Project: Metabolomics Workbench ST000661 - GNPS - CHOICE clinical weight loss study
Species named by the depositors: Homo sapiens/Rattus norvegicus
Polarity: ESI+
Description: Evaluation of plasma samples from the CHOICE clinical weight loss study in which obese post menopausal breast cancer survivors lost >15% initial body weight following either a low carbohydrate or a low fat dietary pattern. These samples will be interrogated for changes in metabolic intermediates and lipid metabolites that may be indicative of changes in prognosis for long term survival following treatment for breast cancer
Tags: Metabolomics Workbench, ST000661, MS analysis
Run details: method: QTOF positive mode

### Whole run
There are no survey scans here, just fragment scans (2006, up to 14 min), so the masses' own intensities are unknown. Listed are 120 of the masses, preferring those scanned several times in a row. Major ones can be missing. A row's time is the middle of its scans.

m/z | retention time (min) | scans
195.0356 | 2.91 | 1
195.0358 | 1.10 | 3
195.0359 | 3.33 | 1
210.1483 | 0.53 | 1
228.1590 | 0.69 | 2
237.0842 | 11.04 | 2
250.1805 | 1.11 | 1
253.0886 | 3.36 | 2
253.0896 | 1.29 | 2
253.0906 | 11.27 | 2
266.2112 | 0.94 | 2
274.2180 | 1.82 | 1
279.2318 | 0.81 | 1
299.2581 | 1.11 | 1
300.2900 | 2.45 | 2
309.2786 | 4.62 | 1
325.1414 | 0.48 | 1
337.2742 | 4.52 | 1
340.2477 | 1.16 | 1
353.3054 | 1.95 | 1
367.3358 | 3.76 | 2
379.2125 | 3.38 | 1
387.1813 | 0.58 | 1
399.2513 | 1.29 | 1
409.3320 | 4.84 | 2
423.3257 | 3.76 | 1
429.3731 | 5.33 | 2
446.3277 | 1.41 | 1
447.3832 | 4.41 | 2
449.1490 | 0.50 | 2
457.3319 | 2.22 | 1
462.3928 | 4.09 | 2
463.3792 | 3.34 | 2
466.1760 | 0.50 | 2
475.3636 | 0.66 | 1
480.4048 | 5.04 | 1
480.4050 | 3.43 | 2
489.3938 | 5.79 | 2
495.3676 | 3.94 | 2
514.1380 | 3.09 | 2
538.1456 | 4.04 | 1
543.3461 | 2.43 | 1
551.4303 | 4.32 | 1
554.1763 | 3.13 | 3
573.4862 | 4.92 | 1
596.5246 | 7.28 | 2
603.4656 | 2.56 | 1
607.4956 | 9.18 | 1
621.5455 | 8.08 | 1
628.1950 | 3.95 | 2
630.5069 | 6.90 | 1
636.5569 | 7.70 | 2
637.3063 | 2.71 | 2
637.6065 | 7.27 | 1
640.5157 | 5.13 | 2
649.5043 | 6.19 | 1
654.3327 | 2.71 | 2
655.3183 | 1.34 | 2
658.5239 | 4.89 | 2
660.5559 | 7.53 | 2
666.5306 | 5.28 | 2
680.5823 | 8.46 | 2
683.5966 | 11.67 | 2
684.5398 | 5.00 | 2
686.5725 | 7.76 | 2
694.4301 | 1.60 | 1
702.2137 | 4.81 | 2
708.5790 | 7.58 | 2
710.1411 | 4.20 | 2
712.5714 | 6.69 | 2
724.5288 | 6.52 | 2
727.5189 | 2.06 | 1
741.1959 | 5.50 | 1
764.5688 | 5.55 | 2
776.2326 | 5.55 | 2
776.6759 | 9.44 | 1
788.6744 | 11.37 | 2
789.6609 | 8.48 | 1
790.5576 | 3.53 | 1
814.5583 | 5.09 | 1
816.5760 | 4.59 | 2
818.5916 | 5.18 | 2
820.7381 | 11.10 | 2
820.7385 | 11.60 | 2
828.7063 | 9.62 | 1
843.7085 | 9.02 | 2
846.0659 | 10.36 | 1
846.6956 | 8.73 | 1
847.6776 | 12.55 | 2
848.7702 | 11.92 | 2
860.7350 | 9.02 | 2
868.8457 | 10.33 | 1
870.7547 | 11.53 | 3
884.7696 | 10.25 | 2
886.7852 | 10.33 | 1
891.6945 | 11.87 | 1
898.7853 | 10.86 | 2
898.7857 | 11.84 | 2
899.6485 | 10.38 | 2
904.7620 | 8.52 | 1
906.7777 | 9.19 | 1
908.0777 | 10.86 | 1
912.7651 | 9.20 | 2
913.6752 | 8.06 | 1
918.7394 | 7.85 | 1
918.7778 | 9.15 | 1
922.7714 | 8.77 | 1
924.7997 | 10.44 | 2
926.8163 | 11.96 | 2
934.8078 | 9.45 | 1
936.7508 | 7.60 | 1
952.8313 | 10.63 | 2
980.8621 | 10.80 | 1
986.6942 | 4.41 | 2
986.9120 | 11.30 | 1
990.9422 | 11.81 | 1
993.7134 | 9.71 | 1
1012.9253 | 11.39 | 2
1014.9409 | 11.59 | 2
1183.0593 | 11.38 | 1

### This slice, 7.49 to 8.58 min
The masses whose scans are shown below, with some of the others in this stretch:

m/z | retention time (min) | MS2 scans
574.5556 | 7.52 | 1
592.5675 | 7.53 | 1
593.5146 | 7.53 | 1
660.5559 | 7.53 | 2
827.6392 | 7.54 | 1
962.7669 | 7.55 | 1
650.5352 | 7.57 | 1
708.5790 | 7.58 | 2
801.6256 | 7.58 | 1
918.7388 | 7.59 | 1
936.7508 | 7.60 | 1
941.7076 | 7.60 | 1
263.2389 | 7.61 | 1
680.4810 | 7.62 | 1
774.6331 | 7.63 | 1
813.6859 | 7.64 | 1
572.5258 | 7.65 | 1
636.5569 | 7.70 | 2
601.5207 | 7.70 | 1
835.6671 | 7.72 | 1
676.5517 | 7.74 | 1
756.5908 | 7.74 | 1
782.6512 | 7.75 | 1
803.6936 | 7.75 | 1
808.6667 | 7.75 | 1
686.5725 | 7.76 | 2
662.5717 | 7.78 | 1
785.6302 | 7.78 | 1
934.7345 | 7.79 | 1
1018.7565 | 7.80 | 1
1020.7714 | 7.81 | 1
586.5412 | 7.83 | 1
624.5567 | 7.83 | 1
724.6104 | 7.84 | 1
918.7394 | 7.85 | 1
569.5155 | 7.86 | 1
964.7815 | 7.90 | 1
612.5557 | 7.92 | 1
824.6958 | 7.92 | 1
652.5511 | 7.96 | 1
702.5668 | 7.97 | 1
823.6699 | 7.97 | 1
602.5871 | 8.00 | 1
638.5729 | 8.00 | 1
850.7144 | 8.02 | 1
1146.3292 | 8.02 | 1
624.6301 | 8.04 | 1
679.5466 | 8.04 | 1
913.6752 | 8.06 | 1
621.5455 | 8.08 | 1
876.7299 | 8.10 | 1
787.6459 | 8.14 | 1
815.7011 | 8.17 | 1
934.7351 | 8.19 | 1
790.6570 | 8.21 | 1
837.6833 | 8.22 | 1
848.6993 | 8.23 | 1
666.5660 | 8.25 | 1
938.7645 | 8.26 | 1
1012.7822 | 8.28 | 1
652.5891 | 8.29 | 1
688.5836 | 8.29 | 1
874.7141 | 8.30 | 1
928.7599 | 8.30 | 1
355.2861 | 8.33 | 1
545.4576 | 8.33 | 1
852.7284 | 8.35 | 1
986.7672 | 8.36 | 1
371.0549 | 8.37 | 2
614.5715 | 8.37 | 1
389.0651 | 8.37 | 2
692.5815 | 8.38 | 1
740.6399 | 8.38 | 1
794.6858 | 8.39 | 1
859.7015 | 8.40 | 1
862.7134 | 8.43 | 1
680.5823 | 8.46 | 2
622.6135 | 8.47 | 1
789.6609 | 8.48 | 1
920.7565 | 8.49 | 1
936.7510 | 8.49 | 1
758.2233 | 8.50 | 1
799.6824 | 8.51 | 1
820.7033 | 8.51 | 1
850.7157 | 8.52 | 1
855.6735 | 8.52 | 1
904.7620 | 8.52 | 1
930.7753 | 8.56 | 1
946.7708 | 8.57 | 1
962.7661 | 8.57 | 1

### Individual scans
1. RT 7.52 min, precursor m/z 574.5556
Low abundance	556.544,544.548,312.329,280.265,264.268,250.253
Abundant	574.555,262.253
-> Composition C38H72NO2+; not identified further. Likely class: Fatty Acyls.
Assigned peaks:
250.253: C17H32N+
262.253: C18H32N+
264.268: C18H34N+
280.265: C18H34NO+
544.548: C37H70NO+
556.544: C38H70NO+
574.555: precursor

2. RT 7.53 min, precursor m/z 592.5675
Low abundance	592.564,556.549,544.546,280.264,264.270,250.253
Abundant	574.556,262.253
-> Tentatively the lipid Cer 38:2;O2 (C38H73NO3, [M+H]+).
Assigned peaks:
250.253: C17H32N+
262.253: C18H32N+
264.270: C18H34N+
280.264: C18H34NO+
544.546: C37H70NO+
556.549: C38H70NO+
574.556: C38H72NO2+
592.564: precursor

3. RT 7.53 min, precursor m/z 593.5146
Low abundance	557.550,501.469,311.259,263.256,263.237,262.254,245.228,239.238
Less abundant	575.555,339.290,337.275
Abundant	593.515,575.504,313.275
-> Composition C37H69O5+; not identified further. Likely class: Glycerolipids.
Assigned peaks:
263.237: C18H31O+
311.259: C19H35O3+
313.275: C19H37O3+
337.275: C21H37O3+
339.290: C21H39O3+
575.504: C37H67O4+
593.515: precursor

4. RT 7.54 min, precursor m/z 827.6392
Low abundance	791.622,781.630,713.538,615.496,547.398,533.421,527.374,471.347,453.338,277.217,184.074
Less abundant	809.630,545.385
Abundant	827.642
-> Precursor loses H2O to 809.630, 2 H2O to 791.622.

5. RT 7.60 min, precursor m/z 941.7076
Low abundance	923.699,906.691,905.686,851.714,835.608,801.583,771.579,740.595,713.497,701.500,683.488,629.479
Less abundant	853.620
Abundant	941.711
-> Precursor loses H2O to 923.699, 2 H2O to 905.686.

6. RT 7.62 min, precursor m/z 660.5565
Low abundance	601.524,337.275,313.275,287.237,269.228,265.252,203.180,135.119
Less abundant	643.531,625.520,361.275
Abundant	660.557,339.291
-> The fragments point to diacylglycerol: DG 18:1_20:4, C41H70O5, [M+NH4]+.
Assigned peaks:
203.180: C15H23+
269.228: C20H29+
287.237: C20H31O+
337.275: C21H37O3+
339.291: C21H39O3+
361.275: C23H37O3+
625.520: C41H69O4+
643.531: C41H71O5+
660.557: precursor

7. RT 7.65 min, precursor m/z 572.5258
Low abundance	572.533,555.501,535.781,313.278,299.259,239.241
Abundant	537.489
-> Ion formula probably C34H70NO5+.
Assigned peaks:
299.259: C18H35O3+
313.278: C22H35N+•
537.489: C34H65O4+
555.501: C34H67O5+
572.533: precursor

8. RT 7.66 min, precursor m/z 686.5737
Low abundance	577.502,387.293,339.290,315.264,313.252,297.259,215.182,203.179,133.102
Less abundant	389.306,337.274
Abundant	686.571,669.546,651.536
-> Fragments are those of a diacylglycerol. Mass fits DG 40:6, C43H72O5, as [M+NH4]+.
Assigned peaks:
297.259: C22H33+
313.252: C22H33O+
337.274: C21H37O3+
339.290: C21H39O3+
389.306: C25H41O3+
577.502: C40H65O2+
651.536: C43H71O4+
669.546: C43H73O5+
686.571: precursor

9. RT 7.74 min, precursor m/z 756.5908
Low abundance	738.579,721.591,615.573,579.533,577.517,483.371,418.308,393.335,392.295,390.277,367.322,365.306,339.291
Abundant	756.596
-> Likely formula C43H82NO7P ([M+H]+, ion C43H83NO7P+). Likely class: Glycerophospholipids.
Assigned peaks:
339.291: C21H39O3+
365.306: C23H41O3+
367.322: C23H43O3+
390.277: C20H41NO4P+
418.308: C22H45NO4P+
579.533: C37H71O4+
615.573: C41H75O3+
738.579: C43H81NO6P+
756.596: precursor

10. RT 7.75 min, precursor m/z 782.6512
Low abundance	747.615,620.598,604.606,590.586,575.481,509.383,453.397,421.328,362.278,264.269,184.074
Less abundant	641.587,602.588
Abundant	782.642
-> The fragments point to hexosylceramide: HexCer 18:1;O2/22:1, C46H87NO8, [M+H]+.
Assigned peaks:
264.269: C18H34N+
453.397: C28H53O4+
509.383: C30H53O6+
590.586: C39H76NO2+
602.588: C40H76NO2+
604.606: C40H78NO2+
620.598: C40H78NO3+
641.587: C43H77O3+
747.615: C46H83O7+

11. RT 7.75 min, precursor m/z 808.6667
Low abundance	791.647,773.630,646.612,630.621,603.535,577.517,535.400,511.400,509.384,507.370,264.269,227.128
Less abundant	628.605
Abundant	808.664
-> HexCer 18:1;O2/24:2, C48H89NO8, [M+H]+; hexosylceramide by its class-specific fragments.
Assigned peaks:
227.128: C12H19O4+
264.269: C18H34N+
507.370: C30H51O6+
509.384: C30H53O6+
511.400: C30H55O6+
535.400: C32H55O6+
603.535: C39H71O4+
628.605: C42H78NO2+
630.621: C42H80NO2+
646.612: C42H80NO3+
773.630: C48H85O7+
808.664: precursor

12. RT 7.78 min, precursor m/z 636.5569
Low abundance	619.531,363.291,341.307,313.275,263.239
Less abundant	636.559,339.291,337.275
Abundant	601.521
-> diacylglycerol; DG 18:1_18:2; C39H70O5; [M+NH4]+. Double-bond positions are not determined.
Assigned peaks:
337.275: C21H37O3+
339.291: C21H39O3+
601.521: C39H69O4+
619.531: C39H71O5+
636.559: precursor

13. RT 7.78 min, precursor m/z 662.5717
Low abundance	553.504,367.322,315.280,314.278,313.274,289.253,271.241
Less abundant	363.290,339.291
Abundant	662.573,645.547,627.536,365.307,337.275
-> diacylglycerol; DG 38:4; C41H72O5; [M+NH4]+.
Assigned peaks:
289.253: C20H33O+
337.275: C21H37O3+
339.291: C21H39O3+
363.290: C23H39O3+
365.307: C23H41O3+
367.322: C23H43O3+
627.536: C41H71O4+
645.547: C41H73O5+
662.573: precursor

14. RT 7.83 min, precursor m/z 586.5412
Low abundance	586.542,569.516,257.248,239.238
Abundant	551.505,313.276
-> diacylglycerol; DG 16:0_16:0; C35H68O5; [M+NH4]+.
Assigned peaks:
313.276: C19H37O3+
551.505: C35H67O4+
569.516: C35H69O5+
586.542: precursor

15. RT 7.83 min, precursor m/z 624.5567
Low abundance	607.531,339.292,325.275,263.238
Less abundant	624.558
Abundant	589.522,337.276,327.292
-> [M+NH4]+ of DG 17:0_18:2, C38H70O5 (rule-based lipid annotation). Double-bond positions are not determined.
Assigned peaks:
263.238: C18H31O+
325.275: C20H37O3+
327.292: C20H39O3+
337.276: C21H37O3+
339.292: C21H39O3+
589.522: C38H69O4+
607.531: C38H71O5+
624.558: precursor

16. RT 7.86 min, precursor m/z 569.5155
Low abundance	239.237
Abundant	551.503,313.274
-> Appears at about the same time as scan 14, and together they fit one molecule, C35H68O5, as [M+NH4]+ there and [M+H]+ here. Level 3: C35H68O5 | [M+H]+ | DG 16:0_16:0 or isomer. Belongs to diacylglycerol.
Assigned peaks:
239.237: C16H31O+
313.274: C19H37O3+
551.503: C35H67O4+

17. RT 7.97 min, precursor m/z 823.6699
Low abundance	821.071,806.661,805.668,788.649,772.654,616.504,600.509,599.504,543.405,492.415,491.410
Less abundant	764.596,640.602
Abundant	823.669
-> Likely the lipid SM 41:1;O2 (C46H93N2O6P, [M+Na]+).
Assigned peaks:
616.504: C33H72NNaO5P+
764.596: C43H84NNaO6P+
823.669: precursor

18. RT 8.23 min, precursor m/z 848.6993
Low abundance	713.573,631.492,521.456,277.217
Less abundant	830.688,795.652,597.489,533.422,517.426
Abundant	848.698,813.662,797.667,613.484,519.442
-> Ion formula probably C51H94NO8+.
Assigned peaks:
277.217: C18H29O2+
517.426: C33H57O4+
519.442: C33H59O4+
521.456: C33H61O4+
533.422: C33H57O5+
631.492: C39H67O6+
795.652: C51H87O6+
813.662: C51H89O7+
830.688: C51H92NO7+
848.698: precursor

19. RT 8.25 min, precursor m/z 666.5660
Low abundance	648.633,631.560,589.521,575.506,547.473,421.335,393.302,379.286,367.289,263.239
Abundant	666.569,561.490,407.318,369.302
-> Likely formula C40H72O6 ([M+NH4]+, ion C40H76NO6+).
Assigned peaks:
263.239: C18H31O+
369.302: C22H41O4+
379.286: C23H39O4+
393.302: C24H41O4+
407.318: C25H43O4+
547.473: C35H63O4+
561.490: C36H65O4+
575.506: C37H67O4+
589.521: C38H69O4+
666.569: precursor

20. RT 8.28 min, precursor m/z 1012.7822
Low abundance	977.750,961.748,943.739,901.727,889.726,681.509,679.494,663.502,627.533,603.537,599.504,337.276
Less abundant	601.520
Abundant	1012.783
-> Ion formula probably C61H106NO10+.
Assigned peaks:
337.276: C21H37O3+
599.504: C39H67O4+
601.520: C39H69O4+
603.537: C39H71O4+
627.533: C41H71O4+
663.502: C43H67O5+
679.494: C43H67O6+
681.509: C43H69O6+
889.726: C58H97O6+
901.727: C59H97O6+
977.750: C61H101O9+
1012.783: precursor

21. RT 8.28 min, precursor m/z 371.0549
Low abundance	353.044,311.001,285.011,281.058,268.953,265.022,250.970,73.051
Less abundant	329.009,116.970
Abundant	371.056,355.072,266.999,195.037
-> Reads as siloxane background ion.

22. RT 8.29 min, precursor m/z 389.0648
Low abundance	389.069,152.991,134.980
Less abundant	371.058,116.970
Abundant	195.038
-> The ion at 195.038 would be the monomer if this is a proton-bound dimer. Candidate ion formulas, none certain: C19H13F3N2O2P+ 0.50.

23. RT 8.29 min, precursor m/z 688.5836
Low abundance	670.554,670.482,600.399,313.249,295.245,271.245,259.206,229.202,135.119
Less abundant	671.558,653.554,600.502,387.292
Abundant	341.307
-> Level 4: C43H78NO5+.
Assigned peaks:
259.206: C18H27O+
341.307: C21H41O3+
387.292: C25H39O3+
600.502: C38H66NO4+
653.554: C43H73O4+
670.554: C43H74O5+•

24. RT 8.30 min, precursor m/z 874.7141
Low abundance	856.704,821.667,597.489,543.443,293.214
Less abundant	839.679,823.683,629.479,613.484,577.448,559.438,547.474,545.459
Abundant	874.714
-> Composition C53H96NO8+; not identified further. Likely class: Glycerolipids.
Assigned peaks:
293.214: C21H27N+•
543.443: C35H59O4+
545.459: C35H61O4+
547.474: C35H63O4+
559.438: C35H59O5+
577.448: C35H61O6+
597.489: C39H65O4+
613.484: C39H65O5+
629.479: C39H65O6+
821.667: C53H89O6+
839.679: C53H91O7+
856.704: C53H94NO7+
874.714: precursor

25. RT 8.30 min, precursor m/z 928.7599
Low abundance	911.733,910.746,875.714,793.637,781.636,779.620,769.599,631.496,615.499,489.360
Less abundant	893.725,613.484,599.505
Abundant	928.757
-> Ion formula probably C57H102NO8+.
Assigned peaks:
489.360: C30H49O5+
599.505: C39H67O4+
613.484: C39H65O5+
615.499: C39H67O5+
631.496: C39H67O6+
769.599: C48H81O7+
781.636: C50H85O6+
875.714: C57H95O6+
893.725: C57H97O7+
911.733: C57H99O8+
928.757: precursor

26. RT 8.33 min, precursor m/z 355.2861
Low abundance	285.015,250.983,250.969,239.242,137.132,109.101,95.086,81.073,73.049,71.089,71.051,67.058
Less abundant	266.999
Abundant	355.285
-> Fragments with one fitting formula: 137.132 C10H17+, 109.101 C8H13+, 95.086 C7H11+.

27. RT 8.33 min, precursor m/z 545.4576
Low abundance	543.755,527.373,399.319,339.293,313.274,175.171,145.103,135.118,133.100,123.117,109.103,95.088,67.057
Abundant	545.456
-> Ion formula probably C35H61O4+.

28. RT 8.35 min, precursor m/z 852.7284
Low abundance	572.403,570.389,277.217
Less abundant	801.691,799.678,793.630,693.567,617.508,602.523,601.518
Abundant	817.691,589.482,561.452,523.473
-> Ion formula probably C51H98NO8+.

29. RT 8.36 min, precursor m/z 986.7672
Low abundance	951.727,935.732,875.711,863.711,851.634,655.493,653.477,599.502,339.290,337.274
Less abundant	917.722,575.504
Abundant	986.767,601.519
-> Ion formula probably C59H104NO10+.
Assigned peaks:
337.274: C21H37O3+
339.290: C21H39O3+
575.504: C37H67O4+
599.502: C39H67O4+
601.519: C39H69O4+
653.477: C41H65O6+
655.493: C41H67O6+
863.711: C56H95O6+
875.711: C57H95O6+
986.767: precursor

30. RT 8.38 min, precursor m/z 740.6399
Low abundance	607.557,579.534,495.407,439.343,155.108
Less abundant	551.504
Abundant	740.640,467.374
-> Ion formula probably C44H86NO7+.
Assigned peaks:
439.343: C26H47O5+
467.374: C28H51O5+
495.407: C30H55O5+
551.504: C35H67O4+
579.534: C37H71O4+
740.640: precursor

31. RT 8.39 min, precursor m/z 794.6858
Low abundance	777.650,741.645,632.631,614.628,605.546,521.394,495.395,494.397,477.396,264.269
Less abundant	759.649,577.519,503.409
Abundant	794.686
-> Composition C48H92NO7+; not identified further. This scan alone may not settle the call.
Assigned peaks:
264.269: C18H34N+
477.396: C30H53O4+
494.397: C30H54O5+•
495.395: C29H53NO5+•
577.519: C37H69O4+
614.628: C42H80NO+
632.631: C46H80+•
741.645: C48H85O5+
759.649: C48H87O6+
794.686: precursor

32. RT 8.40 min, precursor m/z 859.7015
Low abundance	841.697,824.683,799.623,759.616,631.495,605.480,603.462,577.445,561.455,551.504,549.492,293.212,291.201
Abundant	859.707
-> Ion formula probably C53H95O8+.
Assigned peaks:
293.212: C18H29O3+
549.492: C35H65O4+
551.504: C35H67O4+
561.455: C35H61O5+
577.445: C35H61O6+
603.462: C37H63O6+
605.480: C37H65O6+
631.495: C39H67O6+
759.616: C47H83O7+
841.697: C53H93O7+
859.707: precursor

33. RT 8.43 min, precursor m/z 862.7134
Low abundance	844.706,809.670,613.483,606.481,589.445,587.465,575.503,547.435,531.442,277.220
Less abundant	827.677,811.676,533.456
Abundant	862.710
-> Ion formula probably C52H96NO8+.
Assigned peaks:
531.442: C34H59O4+
533.456: C34H61O4+
547.435: C34H59O5+
575.503: C37H67O4+
587.465: C37H63O5+
589.445: C36H61O6+
809.670: C52H89O6+
827.677: C52H91O7+
844.706: C52H94NO7+
862.710: precursor

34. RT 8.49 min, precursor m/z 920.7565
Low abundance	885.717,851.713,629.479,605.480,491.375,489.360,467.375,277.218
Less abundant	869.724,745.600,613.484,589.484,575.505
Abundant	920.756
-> Ion formula probably C55H102NO9+.
Assigned peaks:
277.218: C18H29O2+
467.375: C28H51O5+
489.360: C30H49O5+
491.375: C30H51O5+
575.505: C37H67O4+
589.484: C37H65O5+
605.480: C37H65O6+
745.600: C46H81O7+
885.717: C55H97O8+
920.756: precursor

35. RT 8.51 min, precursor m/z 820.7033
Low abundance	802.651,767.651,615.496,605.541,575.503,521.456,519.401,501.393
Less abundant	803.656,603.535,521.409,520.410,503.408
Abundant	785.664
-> Ion formula probably C50H94NO7+.
Assigned peaks:
521.409: C31H55NO5+•
521.456: C33H61O4+
575.503: C37H67O4+
603.535: C39H71O4+
785.664: C50H89O6+

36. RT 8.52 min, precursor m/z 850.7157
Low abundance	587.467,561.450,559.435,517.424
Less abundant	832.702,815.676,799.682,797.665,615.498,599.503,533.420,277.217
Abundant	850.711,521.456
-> Likely formula C51H92O8 ([M+NH4]+, ion C51H96NO8+).
Assigned peaks:
277.217: C18H29O2+
517.424: C33H57O4+
521.456: C33H61O4+
533.420: C33H57O5+
561.450: C35H61O5+
797.665: C51H89O6+
815.676: C51H91O7+
832.702: C51H94NO7+
850.711: precursor

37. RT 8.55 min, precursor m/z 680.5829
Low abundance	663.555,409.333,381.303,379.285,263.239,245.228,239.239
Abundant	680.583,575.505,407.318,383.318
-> Likely formula C41H74O6 ([M+NH4]+, ion C41H78NO6+). Likely class: Glycerolipids.
Assigned peaks:
263.239: C18H31O+
383.318: C23H43O4+
407.318: C25H43O4+
575.505: C37H67O4+
680.583: precursor

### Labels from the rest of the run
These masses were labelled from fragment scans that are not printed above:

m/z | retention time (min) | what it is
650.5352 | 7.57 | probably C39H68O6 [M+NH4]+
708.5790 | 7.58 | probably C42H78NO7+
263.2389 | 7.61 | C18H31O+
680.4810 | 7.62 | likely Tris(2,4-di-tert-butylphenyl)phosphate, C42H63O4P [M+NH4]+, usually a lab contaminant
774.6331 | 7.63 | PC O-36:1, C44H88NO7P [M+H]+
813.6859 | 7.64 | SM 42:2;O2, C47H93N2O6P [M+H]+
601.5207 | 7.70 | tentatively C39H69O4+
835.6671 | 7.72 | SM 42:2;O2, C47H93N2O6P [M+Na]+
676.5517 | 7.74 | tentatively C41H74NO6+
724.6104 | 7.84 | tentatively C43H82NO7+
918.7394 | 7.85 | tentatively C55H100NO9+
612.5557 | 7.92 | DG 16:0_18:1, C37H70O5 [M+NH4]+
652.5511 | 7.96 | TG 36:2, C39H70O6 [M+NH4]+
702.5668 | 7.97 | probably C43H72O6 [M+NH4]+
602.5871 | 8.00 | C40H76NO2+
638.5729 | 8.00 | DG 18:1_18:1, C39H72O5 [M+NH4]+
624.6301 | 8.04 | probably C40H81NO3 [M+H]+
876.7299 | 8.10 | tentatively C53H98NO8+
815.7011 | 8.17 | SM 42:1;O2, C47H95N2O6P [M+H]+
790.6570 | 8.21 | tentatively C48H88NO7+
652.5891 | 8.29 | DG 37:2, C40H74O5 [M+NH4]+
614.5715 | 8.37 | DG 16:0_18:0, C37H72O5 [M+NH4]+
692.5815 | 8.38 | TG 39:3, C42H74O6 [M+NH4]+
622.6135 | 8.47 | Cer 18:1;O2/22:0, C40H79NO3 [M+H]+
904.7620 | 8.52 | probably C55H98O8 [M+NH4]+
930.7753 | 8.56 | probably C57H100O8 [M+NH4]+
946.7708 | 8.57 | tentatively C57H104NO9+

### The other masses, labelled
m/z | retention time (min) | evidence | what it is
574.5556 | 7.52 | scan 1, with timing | probably [M+H-H2O]+ of the molecule that gives 592.5675 (tentatively Cer 38:2;O2)
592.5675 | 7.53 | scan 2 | tentatively Cer 38:2;O2, C38H73NO3 [M+H]+
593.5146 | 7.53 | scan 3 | C37H69O5+
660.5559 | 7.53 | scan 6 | DG 18:1_20:4, C41H70O5 [M+NH4]+
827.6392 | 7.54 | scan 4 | unknown
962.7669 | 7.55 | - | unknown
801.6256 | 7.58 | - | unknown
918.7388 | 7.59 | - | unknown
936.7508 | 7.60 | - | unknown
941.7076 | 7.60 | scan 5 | unknown
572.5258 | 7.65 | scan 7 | tentatively C34H70NO5+
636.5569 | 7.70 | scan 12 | DG 18:1_18:2, C39H70O5 [M+NH4]+
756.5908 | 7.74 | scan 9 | probably C43H82NO7P [M+H]+
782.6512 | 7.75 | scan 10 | HexCer 18:1;O2/22:1, C46H87NO8 [M+H]+
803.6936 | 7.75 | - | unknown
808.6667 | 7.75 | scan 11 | HexCer 18:1;O2/24:2, C48H89NO8 [M+H]+
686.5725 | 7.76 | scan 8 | DG 40:6, C43H72O5 [M+NH4]+
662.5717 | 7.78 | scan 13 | DG 38:4, C41H72O5 [M+NH4]+
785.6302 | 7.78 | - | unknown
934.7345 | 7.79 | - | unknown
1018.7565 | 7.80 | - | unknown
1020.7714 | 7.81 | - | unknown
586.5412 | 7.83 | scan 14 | DG 16:0_16:0, C35H68O5 [M+NH4]+
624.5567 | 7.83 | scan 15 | DG 17:0_18:2, C38H70O5 [M+NH4]+
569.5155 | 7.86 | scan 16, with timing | probably [M+H]+ of the molecule that gives 586.5412 (DG 16:0_16:0)
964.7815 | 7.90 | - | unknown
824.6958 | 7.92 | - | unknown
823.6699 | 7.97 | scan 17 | likely SM 41:1;O2, C46H93N2O6P [M+Na]+
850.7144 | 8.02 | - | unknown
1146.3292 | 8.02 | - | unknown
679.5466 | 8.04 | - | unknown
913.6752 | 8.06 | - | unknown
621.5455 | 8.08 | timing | probably [M+H]+ of the molecule that gives 638.5729 (DG 18:1_18:1)
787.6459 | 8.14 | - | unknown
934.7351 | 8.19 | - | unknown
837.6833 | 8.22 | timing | probably [M+Na]+ of the molecule that gives 815.7011 (SM 42:1;O2)
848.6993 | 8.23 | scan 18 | tentatively C51H94NO8+
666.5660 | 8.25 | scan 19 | probably C40H72O6 [M+NH4]+
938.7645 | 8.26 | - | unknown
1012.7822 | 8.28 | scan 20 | tentatively C61H106NO10+
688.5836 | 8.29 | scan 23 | C43H78NO5+
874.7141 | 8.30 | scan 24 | C53H96NO8+
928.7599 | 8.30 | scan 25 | tentatively C57H102NO8+
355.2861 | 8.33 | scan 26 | unknown
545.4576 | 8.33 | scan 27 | tentatively C35H61O4+
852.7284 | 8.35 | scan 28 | tentatively C51H98NO8+
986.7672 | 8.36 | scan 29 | tentatively C59H104NO10+
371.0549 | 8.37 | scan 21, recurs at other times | probably a siloxane background ion (perhaps background, or a peak's tail)
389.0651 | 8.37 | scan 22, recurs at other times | unknown (perhaps background, or a peak's tail)
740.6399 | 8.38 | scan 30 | tentatively C44H86NO7+
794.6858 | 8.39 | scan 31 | probably C48H92NO7+
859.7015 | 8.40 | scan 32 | tentatively C53H95O8+
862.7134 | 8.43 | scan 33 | tentatively C52H96NO8+
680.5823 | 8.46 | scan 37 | probably C41H74O6 [M+NH4]+
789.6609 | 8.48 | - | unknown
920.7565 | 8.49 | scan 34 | tentatively C55H102NO9+
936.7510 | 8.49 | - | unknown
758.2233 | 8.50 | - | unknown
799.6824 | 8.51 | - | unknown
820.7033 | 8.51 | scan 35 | tentatively C50H94NO7+
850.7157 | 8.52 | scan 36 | probably C51H92O8 [M+NH4]+
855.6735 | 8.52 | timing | probably [M+Na]+ of the molecule that gives 850.7157 (C51H92O8)
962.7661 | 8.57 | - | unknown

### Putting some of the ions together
- At 7.53 min, 2 masses probably come from one molecule, tentatively Cer 38:2;O2 (C38H73NO3): 592.5675 [M+H]+ and 574.5556 [M+H-H2O]+.
- At 7.83 min, 2 masses probably come from one molecule, DG 16:0_16:0 (C35H68O5): 586.5412 [M+NH4]+ and 569.5155 [M+H]+.
- At 8.00 min, 2 masses probably come from one molecule, DG 18:1_18:1 (C39H72O5): 638.5729 [M+NH4]+ and 621.5455 [M+H]+.
- At 8.17 min, 2 masses probably come from one molecule, SM 42:1;O2 (C47H95N2O6P): 815.7011 [M+H]+ and 837.6833 [M+Na]+.
- At 8.52 min, 2 masses probably come from one molecule, C51H92O8: 850.7157 [M+NH4]+ and 855.6735 [M+Na]+.